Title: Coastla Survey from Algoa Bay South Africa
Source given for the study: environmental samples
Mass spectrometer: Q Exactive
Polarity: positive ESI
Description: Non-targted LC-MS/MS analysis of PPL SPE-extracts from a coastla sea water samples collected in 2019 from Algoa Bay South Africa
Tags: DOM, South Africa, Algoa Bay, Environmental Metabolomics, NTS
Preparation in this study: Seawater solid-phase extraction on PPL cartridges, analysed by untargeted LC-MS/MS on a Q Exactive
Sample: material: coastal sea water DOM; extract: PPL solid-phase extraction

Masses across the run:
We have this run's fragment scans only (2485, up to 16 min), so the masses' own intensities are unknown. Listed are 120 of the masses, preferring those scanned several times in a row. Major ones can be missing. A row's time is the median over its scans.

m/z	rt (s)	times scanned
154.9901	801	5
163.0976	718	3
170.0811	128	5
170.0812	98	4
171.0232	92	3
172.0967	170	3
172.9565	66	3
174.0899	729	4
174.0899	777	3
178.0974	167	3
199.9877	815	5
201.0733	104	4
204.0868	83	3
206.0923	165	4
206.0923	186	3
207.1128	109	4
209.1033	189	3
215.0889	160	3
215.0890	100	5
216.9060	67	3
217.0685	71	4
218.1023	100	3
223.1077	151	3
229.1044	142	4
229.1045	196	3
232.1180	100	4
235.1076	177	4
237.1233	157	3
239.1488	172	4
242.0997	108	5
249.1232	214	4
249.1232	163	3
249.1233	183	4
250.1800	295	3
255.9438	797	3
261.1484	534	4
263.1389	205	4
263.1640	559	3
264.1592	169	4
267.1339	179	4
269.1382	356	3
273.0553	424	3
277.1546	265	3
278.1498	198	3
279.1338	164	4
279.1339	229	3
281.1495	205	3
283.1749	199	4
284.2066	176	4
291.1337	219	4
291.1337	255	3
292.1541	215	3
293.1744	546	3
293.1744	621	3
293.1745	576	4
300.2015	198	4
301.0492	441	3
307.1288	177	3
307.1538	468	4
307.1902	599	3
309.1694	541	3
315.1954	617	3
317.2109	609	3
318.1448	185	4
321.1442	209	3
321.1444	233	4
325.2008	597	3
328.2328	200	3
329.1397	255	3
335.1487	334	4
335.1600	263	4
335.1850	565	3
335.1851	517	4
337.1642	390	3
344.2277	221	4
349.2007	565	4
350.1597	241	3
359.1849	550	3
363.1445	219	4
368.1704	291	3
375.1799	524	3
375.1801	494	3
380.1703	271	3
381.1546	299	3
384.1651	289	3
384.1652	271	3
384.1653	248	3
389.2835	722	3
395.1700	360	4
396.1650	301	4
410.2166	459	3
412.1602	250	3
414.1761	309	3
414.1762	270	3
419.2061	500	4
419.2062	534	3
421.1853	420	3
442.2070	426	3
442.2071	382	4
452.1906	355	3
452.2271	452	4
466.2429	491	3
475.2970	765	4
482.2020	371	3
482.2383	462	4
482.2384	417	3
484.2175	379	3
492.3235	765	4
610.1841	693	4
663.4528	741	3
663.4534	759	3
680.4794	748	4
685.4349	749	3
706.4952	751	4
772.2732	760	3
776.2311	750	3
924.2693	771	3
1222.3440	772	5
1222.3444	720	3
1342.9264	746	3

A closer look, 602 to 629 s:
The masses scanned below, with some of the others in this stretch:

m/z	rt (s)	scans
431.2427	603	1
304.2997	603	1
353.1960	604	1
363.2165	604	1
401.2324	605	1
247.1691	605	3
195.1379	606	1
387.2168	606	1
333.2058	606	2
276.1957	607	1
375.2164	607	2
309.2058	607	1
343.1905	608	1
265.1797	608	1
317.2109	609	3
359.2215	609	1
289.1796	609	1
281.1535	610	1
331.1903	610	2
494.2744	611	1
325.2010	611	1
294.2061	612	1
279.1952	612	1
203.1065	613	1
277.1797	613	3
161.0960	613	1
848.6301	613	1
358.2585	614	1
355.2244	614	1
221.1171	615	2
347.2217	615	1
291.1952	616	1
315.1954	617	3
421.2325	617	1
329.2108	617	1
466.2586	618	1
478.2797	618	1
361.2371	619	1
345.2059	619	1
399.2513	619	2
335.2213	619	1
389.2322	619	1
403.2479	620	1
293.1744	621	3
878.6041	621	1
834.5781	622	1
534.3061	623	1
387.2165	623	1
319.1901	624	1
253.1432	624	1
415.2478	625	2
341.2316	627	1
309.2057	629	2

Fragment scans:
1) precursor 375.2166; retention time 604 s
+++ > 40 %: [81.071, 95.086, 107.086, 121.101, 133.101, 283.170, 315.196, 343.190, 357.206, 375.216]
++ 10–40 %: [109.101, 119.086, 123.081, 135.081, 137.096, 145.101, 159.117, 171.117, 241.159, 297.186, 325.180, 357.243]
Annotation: The ion is C22H31O5+. Confidence 1.00.
Peak assignments:
m/z 375.216 C22H31O5+ (precursor)
m/z 357.206 C22H29O4+
m/z 343.190 C21H27O4+
m/z 325.180 C21H25O3+
m/z 315.196 C20H27O3+
m/z 297.186 C20H25O2+
m/z 283.170 C19H23O2+
m/z 241.159 C17H21O+
m/z 171.117 C13H15+
m/z 137.096 C9H13O+
m/z 119.086 C9H11+
m/z 109.101 C8H13+
m/z 107.086 C8H11+
m/z 95.086 C7H11+
m/z 81.071 C6H9+

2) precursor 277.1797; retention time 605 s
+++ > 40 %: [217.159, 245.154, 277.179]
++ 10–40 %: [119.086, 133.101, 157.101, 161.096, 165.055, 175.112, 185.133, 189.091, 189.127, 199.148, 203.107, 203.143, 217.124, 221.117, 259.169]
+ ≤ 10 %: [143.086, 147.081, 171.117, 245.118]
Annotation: The ion is C17H25O3+. Confidence 1.00.
Peak assignments:
m/z 277.179 C17H25O3+ (precursor)
m/z 259.169 C17H23O2+
m/z 245.154 C16H21O2+
m/z 221.117 C13H17O3+
m/z 217.159 C15H21O+
m/z 203.143 C14H19O+
m/z 203.107 C13H15O2+
m/z 199.148 C15H19+
m/z 189.127 C13H17O+
m/z 189.091 C12H13O2+
m/z 185.133 C14H17+
m/z 175.112 C12H15O+
m/z 171.117 C13H15+
m/z 165.055 C9H9O3+
m/z 157.101 C12H13+
m/z 147.081 C10H11O+
m/z 143.086 C11H11+
m/z 119.086 C9H11+

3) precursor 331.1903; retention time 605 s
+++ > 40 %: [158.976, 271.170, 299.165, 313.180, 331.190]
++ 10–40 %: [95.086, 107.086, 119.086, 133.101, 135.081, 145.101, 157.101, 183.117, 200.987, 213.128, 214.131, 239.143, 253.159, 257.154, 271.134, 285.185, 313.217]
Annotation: The ion is C20H27O4+. Confidence 1.00.
Peak assignments:
m/z 331.190 C20H27O4+ (precursor)
m/z 313.180 C20H25O3+
m/z 299.165 C19H23O3+
m/z 285.185 C19H25O2+
m/z 271.170 C18H23O2+
m/z 271.134 C17H19O3+
m/z 257.154 C17H21O2+
m/z 253.159 C18H21O+
m/z 239.143 C17H19O+
m/z 213.128 C15H17O+
m/z 183.117 C14H15+
m/z 157.101 C12H13+
m/z 119.086 C9H11+
m/z 107.086 C8H11+
m/z 95.086 C7H11+

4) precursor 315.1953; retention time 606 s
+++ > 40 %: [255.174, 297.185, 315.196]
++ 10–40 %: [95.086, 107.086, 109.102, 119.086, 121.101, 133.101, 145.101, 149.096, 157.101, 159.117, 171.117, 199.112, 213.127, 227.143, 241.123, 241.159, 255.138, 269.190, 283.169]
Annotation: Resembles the [M+H-2H2O]+ spectrum of 7-hydroxy-10-(hydroxymethyl)-4,8,11,15-tetramethylbicyclo[11.2.0]pentadeca-4,8,14-trien-6-one (CC1=CC(=O)C(O)C(C)=CC(CO)C(C)CC2C=C(C)C2CC1, m/z 283.2056); the precursor differs by +O2. 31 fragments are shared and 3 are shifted. Ion formula C20H27O3+. The scaffold is a hypothesis.
Peak assignments:
m/z 315.196 C20H27O3+ (precursor)
m/z 297.185 C20H25O2+
m/z 255.138 C17H19O2+
m/z 241.159 C17H21O+
m/z 241.123 C16H17O2+
m/z 227.143 C16H19O+
m/z 213.127 C15H17O+
m/z 199.112 C14H15O+
m/z 171.117 C13H15+
m/z 157.101 C12H13+
m/z 119.086 C9H11+
m/z 109.102 C8H13+
m/z 107.086 C8H11+
m/z 95.086 C7H11+

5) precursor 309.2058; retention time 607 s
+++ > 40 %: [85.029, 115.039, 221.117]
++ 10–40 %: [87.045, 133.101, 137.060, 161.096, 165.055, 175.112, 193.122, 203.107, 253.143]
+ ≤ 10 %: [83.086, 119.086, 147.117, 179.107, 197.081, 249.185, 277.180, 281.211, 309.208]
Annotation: C18H29O4+; most likely C18H28O4 as [M+H]+. No structure assigned. Confidence 0.83.
Peak assignments:
m/z 309.208 C18H29O4+ (precursor)
m/z 281.211 C17H29O3+
m/z 277.180 C17H25O3+
m/z 253.143 C14H21O4+
m/z 249.185 C16H25O2+
m/z 221.117 C13H17O3+
m/z 197.081 C10H13O4+
m/z 193.122 C12H17O2+
m/z 179.107 C11H15O2+
m/z 175.112 C12H15O+
m/z 165.055 C9H9O3+
m/z 147.117 C11H15+
m/z 137.060 C8H9O2+
m/z 119.086 C9H11+
m/z 115.039 C5H7O3+
m/z 87.045 C4H7O2+
m/z 85.029 C4H5O2+
m/z 83.086 C6H11+

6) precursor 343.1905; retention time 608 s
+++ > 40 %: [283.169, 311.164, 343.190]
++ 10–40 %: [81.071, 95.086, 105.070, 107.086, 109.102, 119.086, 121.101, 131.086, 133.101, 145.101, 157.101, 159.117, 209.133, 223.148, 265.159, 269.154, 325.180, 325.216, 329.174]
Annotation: The ion is C21H27O4+. Confidence 1.00.
Peak assignments:
m/z 343.190 C21H27O4+ (precursor)
m/z 329.174 C20H25O4+
m/z 325.180 C21H25O3+
m/z 311.164 C20H23O3+
m/z 283.169 C19H23O2+
m/z 269.154 C18H21O2+
m/z 265.159 C19H21O+
m/z 223.148 C17H19+
m/z 209.133 C16H17+
m/z 157.101 C12H13+
m/z 131.086 C10H11+
m/z 119.086 C9H11+
m/z 109.102 C8H13+
m/z 107.086 C8H11+
m/z 105.070 C8H9+
m/z 95.086 C7H11+
m/z 81.071 C6H9+

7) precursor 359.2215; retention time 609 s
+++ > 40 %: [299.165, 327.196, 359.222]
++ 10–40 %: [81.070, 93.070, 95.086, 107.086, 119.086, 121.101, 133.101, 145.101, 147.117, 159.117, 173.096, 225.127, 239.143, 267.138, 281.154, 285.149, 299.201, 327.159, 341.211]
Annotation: The ion is C22H31O4+. Confidence 1.00.
Peak assignments:
m/z 359.222 C22H31O4+ (precursor)
m/z 341.211 C22H29O3+
m/z 327.196 C21H27O3+
m/z 299.201 C20H27O2+
m/z 299.165 C19H23O3+
m/z 285.149 C18H21O3+
m/z 281.154 C19H21O2+
m/z 239.143 C17H19O+
m/z 225.127 C16H17O+
m/z 147.117 C11H15+
m/z 119.086 C9H11+
m/z 107.086 C8H11+
m/z 95.086 C7H11+
m/z 93.070 C7H9+
m/z 81.070 C6H9+

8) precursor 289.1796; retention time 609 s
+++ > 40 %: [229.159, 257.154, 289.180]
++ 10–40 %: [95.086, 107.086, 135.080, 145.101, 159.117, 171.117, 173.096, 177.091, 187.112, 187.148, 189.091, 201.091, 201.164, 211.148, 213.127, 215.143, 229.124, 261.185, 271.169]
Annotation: The ion is C18H25O3+. Confidence 1.00.
Peak assignments:
m/z 289.180 C18H25O3+ (precursor)
m/z 271.169 C18H23O2+
m/z 261.185 C17H25O2+
m/z 257.154 C17H21O2+
m/z 229.159 C16H21O+
m/z 215.143 C15H19O+
m/z 213.127 C15H17O+
m/z 211.148 C16H19+
m/z 201.164 C15H21+
m/z 201.091 C13H13O2+
m/z 189.091 C12H13O2+
m/z 187.148 C14H19+
m/z 187.112 C13H15O+
m/z 177.091 C11H13O2+
m/z 171.117 C13H15+
m/z 107.086 C8H11+
m/z 95.086 C7H11+

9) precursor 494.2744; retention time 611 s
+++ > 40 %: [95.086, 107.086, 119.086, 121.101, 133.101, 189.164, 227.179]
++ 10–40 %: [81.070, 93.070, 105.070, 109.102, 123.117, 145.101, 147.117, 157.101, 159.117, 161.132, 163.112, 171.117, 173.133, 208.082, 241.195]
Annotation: The ion is C26H40NO8+. Confidence 1.00.
Peak assignments:
m/z 241.195 C18H25+
m/z 227.179 C17H23+
m/z 208.082 C7H14NO6+
m/z 189.164 C14H21+
m/z 173.133 C13H17+
m/z 171.117 C13H15+
m/z 163.112 C11H15O+
m/z 161.132 C12H17+
m/z 157.101 C12H13+
m/z 147.117 C11H15+
m/z 123.117 C9H15+
m/z 119.086 C9H11+
m/z 109.102 C8H13+
m/z 107.086 C8H11+
m/z 105.070 C8H9+
m/z 95.086 C7H11+
m/z 93.070 C7H9+
m/z 81.070 C6H9+

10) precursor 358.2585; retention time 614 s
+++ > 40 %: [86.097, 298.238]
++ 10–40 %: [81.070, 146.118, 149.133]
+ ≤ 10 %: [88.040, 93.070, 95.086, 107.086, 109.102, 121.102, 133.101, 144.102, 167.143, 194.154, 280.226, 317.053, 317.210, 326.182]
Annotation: C19H36NO5+; most likely C19H35NO5 as [M+H]+. No structure assigned. Confidence 0.84. Class: Carboxylic acids and derivatives.
Peak assignments:
m/z 298.238 C17H32NO3+
m/z 194.154 C12H20NO+
m/z 167.143 C11H19O+
m/z 149.133 C11H17+
m/z 146.118 C7H16NO2+
m/z 144.102 C7H14NO2+
m/z 109.102 C8H13+
m/z 107.086 C8H11+
m/z 95.086 C7H11+
m/z 93.070 C7H9+
m/z 88.040 C3H6NO2+
m/z 86.097 C5H12N+
m/z 81.070 C6H9+

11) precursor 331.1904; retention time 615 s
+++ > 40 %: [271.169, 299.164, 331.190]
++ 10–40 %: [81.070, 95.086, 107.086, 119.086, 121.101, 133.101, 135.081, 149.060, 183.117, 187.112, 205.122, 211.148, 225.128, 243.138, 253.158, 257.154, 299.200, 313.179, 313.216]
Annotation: The ion is C20H27O4+. Confidence 1.00.
Peak assignments:
m/z 331.190 C20H27O4+ (precursor)
m/z 313.179 C20H25O3+
m/z 299.164 C19H23O3+
m/z 271.169 C18H23O2+
m/z 257.154 C17H21O2+
m/z 253.158 C18H21O+
m/z 243.138 C16H19O2+
m/z 225.128 C16H17O+
m/z 211.148 C16H19+
m/z 205.122 C13H17O2+
m/z 187.112 C13H15O+
m/z 183.117 C14H15+
m/z 149.060 C9H9O2+
m/z 119.086 C9H11+
m/z 107.086 C8H11+
m/z 95.086 C7H11+
m/z 81.070 C6H9+

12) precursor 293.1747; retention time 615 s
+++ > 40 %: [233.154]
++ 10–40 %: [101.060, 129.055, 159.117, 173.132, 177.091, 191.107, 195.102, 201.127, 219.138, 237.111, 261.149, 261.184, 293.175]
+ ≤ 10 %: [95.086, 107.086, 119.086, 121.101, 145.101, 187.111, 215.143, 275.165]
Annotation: The ion is C17H25O4+. Confidence 1.00.
Peak assignments:
m/z 293.175 C17H25O4+ (precursor)
m/z 275.165 C17H23O3+
m/z 261.149 C16H21O3+
m/z 237.111 C13H17O4+
m/z 233.154 C15H21O2+
m/z 219.138 C14H19O2+
m/z 215.143 C15H19O+
m/z 201.127 C14H17O+
m/z 195.102 C11H15O3+
m/z 191.107 C12H15O2+
m/z 187.111 C13H15O+
m/z 177.091 C11H13O2+
m/z 173.132 C13H17+
m/z 129.055 C6H9O3+
m/z 119.086 C9H11+
m/z 107.086 C8H11+
m/z 101.060 C5H9O2+
m/z 95.086 C7H11+

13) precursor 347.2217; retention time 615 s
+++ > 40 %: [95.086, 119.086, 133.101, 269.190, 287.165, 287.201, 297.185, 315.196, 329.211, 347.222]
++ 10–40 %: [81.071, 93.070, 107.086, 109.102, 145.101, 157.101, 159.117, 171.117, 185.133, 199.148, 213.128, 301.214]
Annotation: The ion is C21H31O4+. Confidence 1.00.
Peak assignments:
m/z 347.222 C21H31O4+ (precursor)
m/z 329.211 C21H29O3+
m/z 315.196 C20H27O3+
m/z 297.185 C20H25O2+
m/z 287.201 C19H27O2+
m/z 287.165 C18H23O3+
m/z 269.190 C19H25O+
m/z 213.128 C15H17O+
m/z 199.148 C15H19+
m/z 185.133 C14H17+
m/z 171.117 C13H15+
m/z 157.101 C12H13+
m/z 119.086 C9H11+
m/z 109.102 C8H13+
m/z 107.086 C8H11+
m/z 95.086 C7H11+
m/z 93.070 C7H9+
m/z 81.071 C6H9+

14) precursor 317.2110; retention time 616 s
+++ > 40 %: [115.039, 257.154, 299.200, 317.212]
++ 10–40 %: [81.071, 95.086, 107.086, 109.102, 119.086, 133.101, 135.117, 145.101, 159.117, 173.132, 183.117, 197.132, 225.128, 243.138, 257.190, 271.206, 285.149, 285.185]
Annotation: The ion is C20H29O3+. Confidence 0.98.
Peak assignments:
m/z 317.212 C20H29O3+ (precursor)
m/z 299.200 C20H27O2+
m/z 285.185 C19H25O2+
m/z 271.206 C19H27O+
m/z 257.190 C18H25O+
m/z 257.154 C17H21O2+
m/z 243.138 C16H19O2+
m/z 197.132 C15H17+
m/z 183.117 C14H15+
m/z 173.132 C13H17+
m/z 135.117 C10H15+
m/z 119.086 C9H11+
m/z 115.039 C5H7O3+
m/z 109.102 C8H13+
m/z 107.086 C8H11+
m/z 95.086 C7H11+
m/z 81.071 C6H9+

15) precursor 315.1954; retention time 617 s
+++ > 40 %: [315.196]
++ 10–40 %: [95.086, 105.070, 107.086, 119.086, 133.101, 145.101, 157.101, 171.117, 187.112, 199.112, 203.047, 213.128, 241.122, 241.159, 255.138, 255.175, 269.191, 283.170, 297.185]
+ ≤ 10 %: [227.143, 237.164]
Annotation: The ion is C20H27O3+. Confidence 1.00.
Peak assignments:
m/z 315.196 C20H27O3+ (precursor)
m/z 297.185 C20H25O2+
m/z 283.170 C19H23O2+
m/z 269.191 C19H25O+
m/z 255.175 C18H23O+
m/z 255.138 C17H19O2+
m/z 241.159 C17H21O+
m/z 241.122 C16H17O2+
m/z 237.164 C18H21+
m/z 227.143 C16H19O+
m/z 213.128 C15H17O+
m/z 199.112 C14H15O+
m/z 187.112 C13H15O+
m/z 171.117 C13H15+
m/z 157.101 C12H13+
m/z 119.086 C9H11+
m/z 107.086 C8H11+
m/z 105.070 C8H9+
m/z 95.086 C7H11+

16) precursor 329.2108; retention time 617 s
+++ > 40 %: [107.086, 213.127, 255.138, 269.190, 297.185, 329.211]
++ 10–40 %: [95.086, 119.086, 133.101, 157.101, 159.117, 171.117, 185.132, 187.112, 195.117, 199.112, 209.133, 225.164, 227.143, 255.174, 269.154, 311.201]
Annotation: The ion is C21H29O3+. Confidence 1.00.
Peak assignments:
m/z 329.211 C21H29O3+ (precursor)
m/z 311.201 C21H27O2+
m/z 297.185 C20H25O2+
m/z 269.190 C19H25O+
m/z 269.154 C18H21O2+
m/z 255.174 C18H23O+
m/z 255.138 C17H19O2+
m/z 227.143 C16H19O+
m/z 225.164 C17H21+
m/z 213.127 C15H17O+
m/z 209.133 C16H17+
m/z 199.112 C14H15O+
m/z 195.117 C15H15+
m/z 187.112 C13H15O+
m/z 185.132 C14H17+
m/z 171.117 C13H15+
m/z 157.101 C12H13+
m/z 119.086 C9H11+
m/z 107.086 C8H11+
m/z 95.086 C7H11+

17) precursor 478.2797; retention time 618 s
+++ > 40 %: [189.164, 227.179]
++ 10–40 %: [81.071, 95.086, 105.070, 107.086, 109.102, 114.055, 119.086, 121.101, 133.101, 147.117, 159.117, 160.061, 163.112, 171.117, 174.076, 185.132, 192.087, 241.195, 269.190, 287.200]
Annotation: The ion is C26H40NO7+. Confidence 0.98.
Peak assignments:
m/z 287.200 C19H27O2+
m/z 269.190 C19H25O+
m/z 241.195 C18H25+
m/z 227.179 C17H23+
m/z 192.087 C7H14NO5+
m/z 189.164 C14H21+
m/z 185.132 C14H17+
m/z 174.076 C7H12NO4+
m/z 171.117 C13H15+
m/z 163.112 C11H15O+
m/z 160.061 C6H10NO4+
m/z 147.117 C11H15+
m/z 119.086 C9H11+
m/z 114.055 C5H8NO2+
m/z 109.102 C8H13+
m/z 107.086 C8H11+
m/z 105.070 C8H9+
m/z 95.086 C7H11+
m/z 81.071 C6H9+

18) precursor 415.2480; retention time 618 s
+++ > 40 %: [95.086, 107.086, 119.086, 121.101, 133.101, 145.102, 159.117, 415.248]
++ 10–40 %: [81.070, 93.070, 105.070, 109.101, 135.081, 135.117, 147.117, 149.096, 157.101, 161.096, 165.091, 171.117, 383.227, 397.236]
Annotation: The ion is C25H35O5+. Confidence 1.00.
Peak assignments:
m/z 415.248 C25H35O5+ (precursor)
m/z 171.117 C13H15+
m/z 165.091 C10H13O2+
m/z 157.101 C12H13+
m/z 149.096 C10H13O+
m/z 147.117 C11H15+
m/z 135.117 C10H15+
m/z 119.086 C9H11+
m/z 109.101 C8H13+
m/z 107.086 C8H11+
m/z 105.070 C8H9+
m/z 95.086 C7H11+
m/z 93.070 C7H9+
m/z 81.070 C6H9+

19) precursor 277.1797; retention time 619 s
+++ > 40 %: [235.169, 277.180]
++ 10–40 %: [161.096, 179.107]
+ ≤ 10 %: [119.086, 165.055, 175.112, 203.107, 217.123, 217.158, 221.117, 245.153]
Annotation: The ion is C17H25O3+. Confidence 1.00.
Peak assignments:
m/z 277.180 C17H25O3+ (precursor)
m/z 245.153 C16H21O2+
m/z 235.169 C15H23O2+
m/z 221.117 C13H17O3+
m/z 217.158 C15H21O+
m/z 217.123 C14H17O2+
m/z 203.107 C13H15O2+
m/z 179.107 C11H15O2+
m/z 175.112 C12H15O+
m/z 165.055 C9H9O3+
m/z 119.086 C9H11+

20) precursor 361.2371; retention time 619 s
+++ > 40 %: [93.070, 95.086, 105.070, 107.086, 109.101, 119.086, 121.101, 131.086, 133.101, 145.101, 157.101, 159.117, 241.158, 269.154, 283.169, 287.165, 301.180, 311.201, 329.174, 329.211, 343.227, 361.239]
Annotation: The ion is C22H33O4+. Confidence 0.99.
Peak assignments:
m/z 361.239 C22H33O4+ (precursor)
m/z 343.227 C22H31O3+
m/z 329.211 C21H29O3+
m/z 311.201 C21H27O2+
m/z 301.180 C19H25O3+
m/z 287.165 C18H23O3+
m/z 283.169 C19H23O2+
m/z 241.158 C17H21O+
m/z 157.101 C12H13+
m/z 131.086 C10H11+
m/z 119.086 C9H11+
m/z 109.101 C8H13+
m/z 107.086 C8H11+
m/z 105.070 C8H9+
m/z 95.086 C7H11+
m/z 93.070 C7H9+

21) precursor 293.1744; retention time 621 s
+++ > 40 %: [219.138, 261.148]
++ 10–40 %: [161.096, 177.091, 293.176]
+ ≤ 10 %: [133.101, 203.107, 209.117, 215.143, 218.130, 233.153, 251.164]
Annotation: The ion is C17H25O4+. Confidence 1.00.
Peak assignments:
m/z 293.176 C17H25O4+ (precursor)
m/z 261.148 C16H21O3+
m/z 251.164 C15H23O3+
m/z 233.153 C15H21O2+
m/z 219.138 C14H19O2+
m/z 215.143 C15H19O+
m/z 209.117 C12H17O3+
m/z 203.107 C13H15O2+
m/z 177.091 C11H13O2+

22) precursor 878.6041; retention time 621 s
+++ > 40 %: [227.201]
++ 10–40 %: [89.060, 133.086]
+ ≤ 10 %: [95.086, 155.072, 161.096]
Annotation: [M+NH4]+ of C42H84O17; probably CCCCCCCCCCCC(=O)OCCOCCOCCOCCOCCOCCOCCOCCOCCOCCOCCOCCOCCOCCOCCO or a near isomer. Confidence 0.72.
Peak assignments:
m/z 227.201 C14H27O2+
m/z 95.086 C7H11+
m/z 89.060 C4H9O2+

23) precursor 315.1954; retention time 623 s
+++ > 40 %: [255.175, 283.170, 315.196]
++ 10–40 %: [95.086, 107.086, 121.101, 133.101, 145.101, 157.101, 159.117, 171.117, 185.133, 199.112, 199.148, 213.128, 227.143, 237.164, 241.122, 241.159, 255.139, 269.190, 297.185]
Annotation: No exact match. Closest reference: 7-hydroxy-10-(hydroxymethyl)-4,8,11,15-tetramethylbicyclo[11.2.0]pentadeca-4,8,14-trien-6-one, CC1=CC(=O)C(O)C(C)=CC(CO)C(C)CC2C=C(C)C2CC1 ([M+H-2H2O]+ 283.2056), shifted by +31.9898 (+O2). (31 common, 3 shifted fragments) That gives C20H27O3+. The link is tentative.
Peak assignments:
m/z 315.196 C20H27O3+ (precursor)
m/z 297.185 C20H25O2+
m/z 255.139 C17H19O2+
m/z 241.159 C17H21O+
m/z 241.122 C16H17O2+
m/z 237.164 C18H21+
m/z 227.143 C16H19O+
m/z 213.128 C15H17O+
m/z 199.148 C15H19+
m/z 199.112 C14H15O+
m/z 185.133 C14H17+
m/z 171.117 C13H15+
m/z 157.101 C12H13+
m/z 107.086 C8H11+
m/z 95.086 C7H11+

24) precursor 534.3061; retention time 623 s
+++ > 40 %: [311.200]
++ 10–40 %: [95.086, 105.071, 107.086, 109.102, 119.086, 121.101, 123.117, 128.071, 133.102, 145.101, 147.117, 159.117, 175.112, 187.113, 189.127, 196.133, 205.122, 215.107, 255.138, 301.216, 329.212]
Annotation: Ranked ion formulas (unconfirmed): C29H44NO8+, score 0.86. Under C29H44NO8+: assigned product ions: 329.212 C21H29O3+, 311.200 C21H27O2+, 301.216 C20H29O2+, 255.138 C17H19O2+, 215.107 C14H15O2+, 205.122 C13H17O2+, 196.133 C11H18NO2+, 189.127 C13H17O+, 175.112 C12H15O+, 147.117 C11H15+, 123.117 C9H15+, 119.086 C9H11+, 109.102 C8H13+, 107.086 C8H11+, 105.071 C8H9+, 95.086 C7H11+. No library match.

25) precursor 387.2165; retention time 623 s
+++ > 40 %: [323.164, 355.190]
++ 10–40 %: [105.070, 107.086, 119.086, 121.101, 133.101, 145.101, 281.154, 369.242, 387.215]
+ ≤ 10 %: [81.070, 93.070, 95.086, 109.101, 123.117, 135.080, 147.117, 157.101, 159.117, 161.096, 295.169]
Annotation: The ion is C23H31O5+. Confidence 1.00.
Peak assignments:
m/z 387.215 C23H31O5+ (precursor)
m/z 355.190 C22H27O4+
m/z 323.164 C21H23O3+
m/z 295.169 C20H23O2+
m/z 281.154 C19H21O2+
m/z 157.101 C12H13+
m/z 147.117 C11H15+
m/z 123.117 C9H15+
m/z 119.086 C9H11+
m/z 109.101 C8H13+
m/z 107.086 C8H11+
m/z 105.070 C8H9+
m/z 95.086 C7H11+
m/z 93.070 C7H9+
m/z 81.070 C6H9+

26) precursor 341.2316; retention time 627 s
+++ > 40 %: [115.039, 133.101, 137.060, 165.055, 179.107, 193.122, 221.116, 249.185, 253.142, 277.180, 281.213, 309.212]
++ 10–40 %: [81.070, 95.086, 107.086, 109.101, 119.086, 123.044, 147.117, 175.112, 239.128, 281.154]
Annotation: C19H33O5+; most likely C19H32O5 as [M+H]+. No structure assigned. Confidence 0.78.
Peak assignments:
m/z 277.180 C17H25O3+
m/z 249.185 C16H25O2+
m/z 239.128 C13H19O4+
m/z 193.122 C12H17O2+
m/z 179.107 C11H15O2+
m/z 175.112 C12H15O+
m/z 165.055 C9H9O3+
m/z 147.117 C11H15+
m/z 137.060 C8H9O2+
m/z 123.044 C7H7O2+
m/z 119.086 C9H11+
m/z 115.039 C5H7O3+
m/z 109.101 C8H13+
m/z 107.086 C8H11+
m/z 95.086 C7H11+
m/z 81.070 C6H9+

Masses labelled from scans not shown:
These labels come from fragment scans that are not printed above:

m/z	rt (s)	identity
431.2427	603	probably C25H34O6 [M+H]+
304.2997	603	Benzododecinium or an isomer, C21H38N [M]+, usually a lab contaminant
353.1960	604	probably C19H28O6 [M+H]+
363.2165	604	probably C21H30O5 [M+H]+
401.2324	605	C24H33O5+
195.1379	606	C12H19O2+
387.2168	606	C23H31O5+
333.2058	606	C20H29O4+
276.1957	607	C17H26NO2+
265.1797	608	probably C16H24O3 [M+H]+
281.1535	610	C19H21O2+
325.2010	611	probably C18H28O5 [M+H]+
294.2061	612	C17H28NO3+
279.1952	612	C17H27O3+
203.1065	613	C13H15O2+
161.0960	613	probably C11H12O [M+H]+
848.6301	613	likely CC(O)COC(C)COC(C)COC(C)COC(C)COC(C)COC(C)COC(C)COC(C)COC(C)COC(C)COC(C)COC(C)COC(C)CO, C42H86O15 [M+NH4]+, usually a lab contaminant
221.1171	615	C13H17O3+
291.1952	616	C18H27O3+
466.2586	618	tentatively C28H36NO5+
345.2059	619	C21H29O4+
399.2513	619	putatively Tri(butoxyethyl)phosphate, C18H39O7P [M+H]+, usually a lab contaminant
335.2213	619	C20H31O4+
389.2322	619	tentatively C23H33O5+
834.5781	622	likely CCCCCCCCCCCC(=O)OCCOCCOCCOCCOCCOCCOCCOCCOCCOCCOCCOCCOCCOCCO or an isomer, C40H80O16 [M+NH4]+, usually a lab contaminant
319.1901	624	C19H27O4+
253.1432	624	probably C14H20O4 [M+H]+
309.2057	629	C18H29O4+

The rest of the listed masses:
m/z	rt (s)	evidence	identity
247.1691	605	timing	probably [M+H-H2O]+ of the molecule that gives 265.1797 (C16H24O3)
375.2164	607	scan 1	C22H31O5+
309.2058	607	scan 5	probably C18H28O4 [M+H]+
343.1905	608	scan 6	C21H27O4+
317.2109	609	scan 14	C20H29O3+
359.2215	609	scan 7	C22H31O4+
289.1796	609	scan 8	C18H25O3+
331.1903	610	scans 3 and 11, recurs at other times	C20H27O4+ (perhaps background, or a peak's tail)
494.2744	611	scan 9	C26H40NO8+
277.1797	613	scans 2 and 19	C17H25O3+
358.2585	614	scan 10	probably C19H35NO5 [M+H]+
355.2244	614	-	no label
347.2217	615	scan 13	C21H31O4+
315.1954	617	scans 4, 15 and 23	C20H27O3+
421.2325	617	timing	probably [M+Na]+ of the molecule that gives 399.2513 (putatively Tri(butoxyethyl)phosphate), usually a lab contaminant
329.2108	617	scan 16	C21H29O3+
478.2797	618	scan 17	C26H40NO7+
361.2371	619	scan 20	C22H33O4+
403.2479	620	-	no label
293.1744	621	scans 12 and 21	C17H25O4+
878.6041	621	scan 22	likely CCCCCCCCCCCC(=O)OCCOCCOCCOCCOCCOCCOCCOCCOCCOCCOCCOCCOCCOCCOCCO or an isomer, C42H84O17 [M+NH4]+, usually a lab contaminant
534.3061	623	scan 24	no label
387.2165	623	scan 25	C23H31O5+
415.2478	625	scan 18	C25H35O5+
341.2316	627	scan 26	probably C19H32O5 [M+H]+

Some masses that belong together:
- At 608 s, 2 masses probably come from one molecule, C16H24O3: 265.1797 [M+H]+ and 247.1691 [M+H-H2O]+.
- At 619 s, 2 masses probably come from one molecule, putatively Tri(butoxyethyl)phosphate (C18H39O7P), usually a lab contaminant: 399.2513 [M+H]+ and 421.2325 [M+Na]+.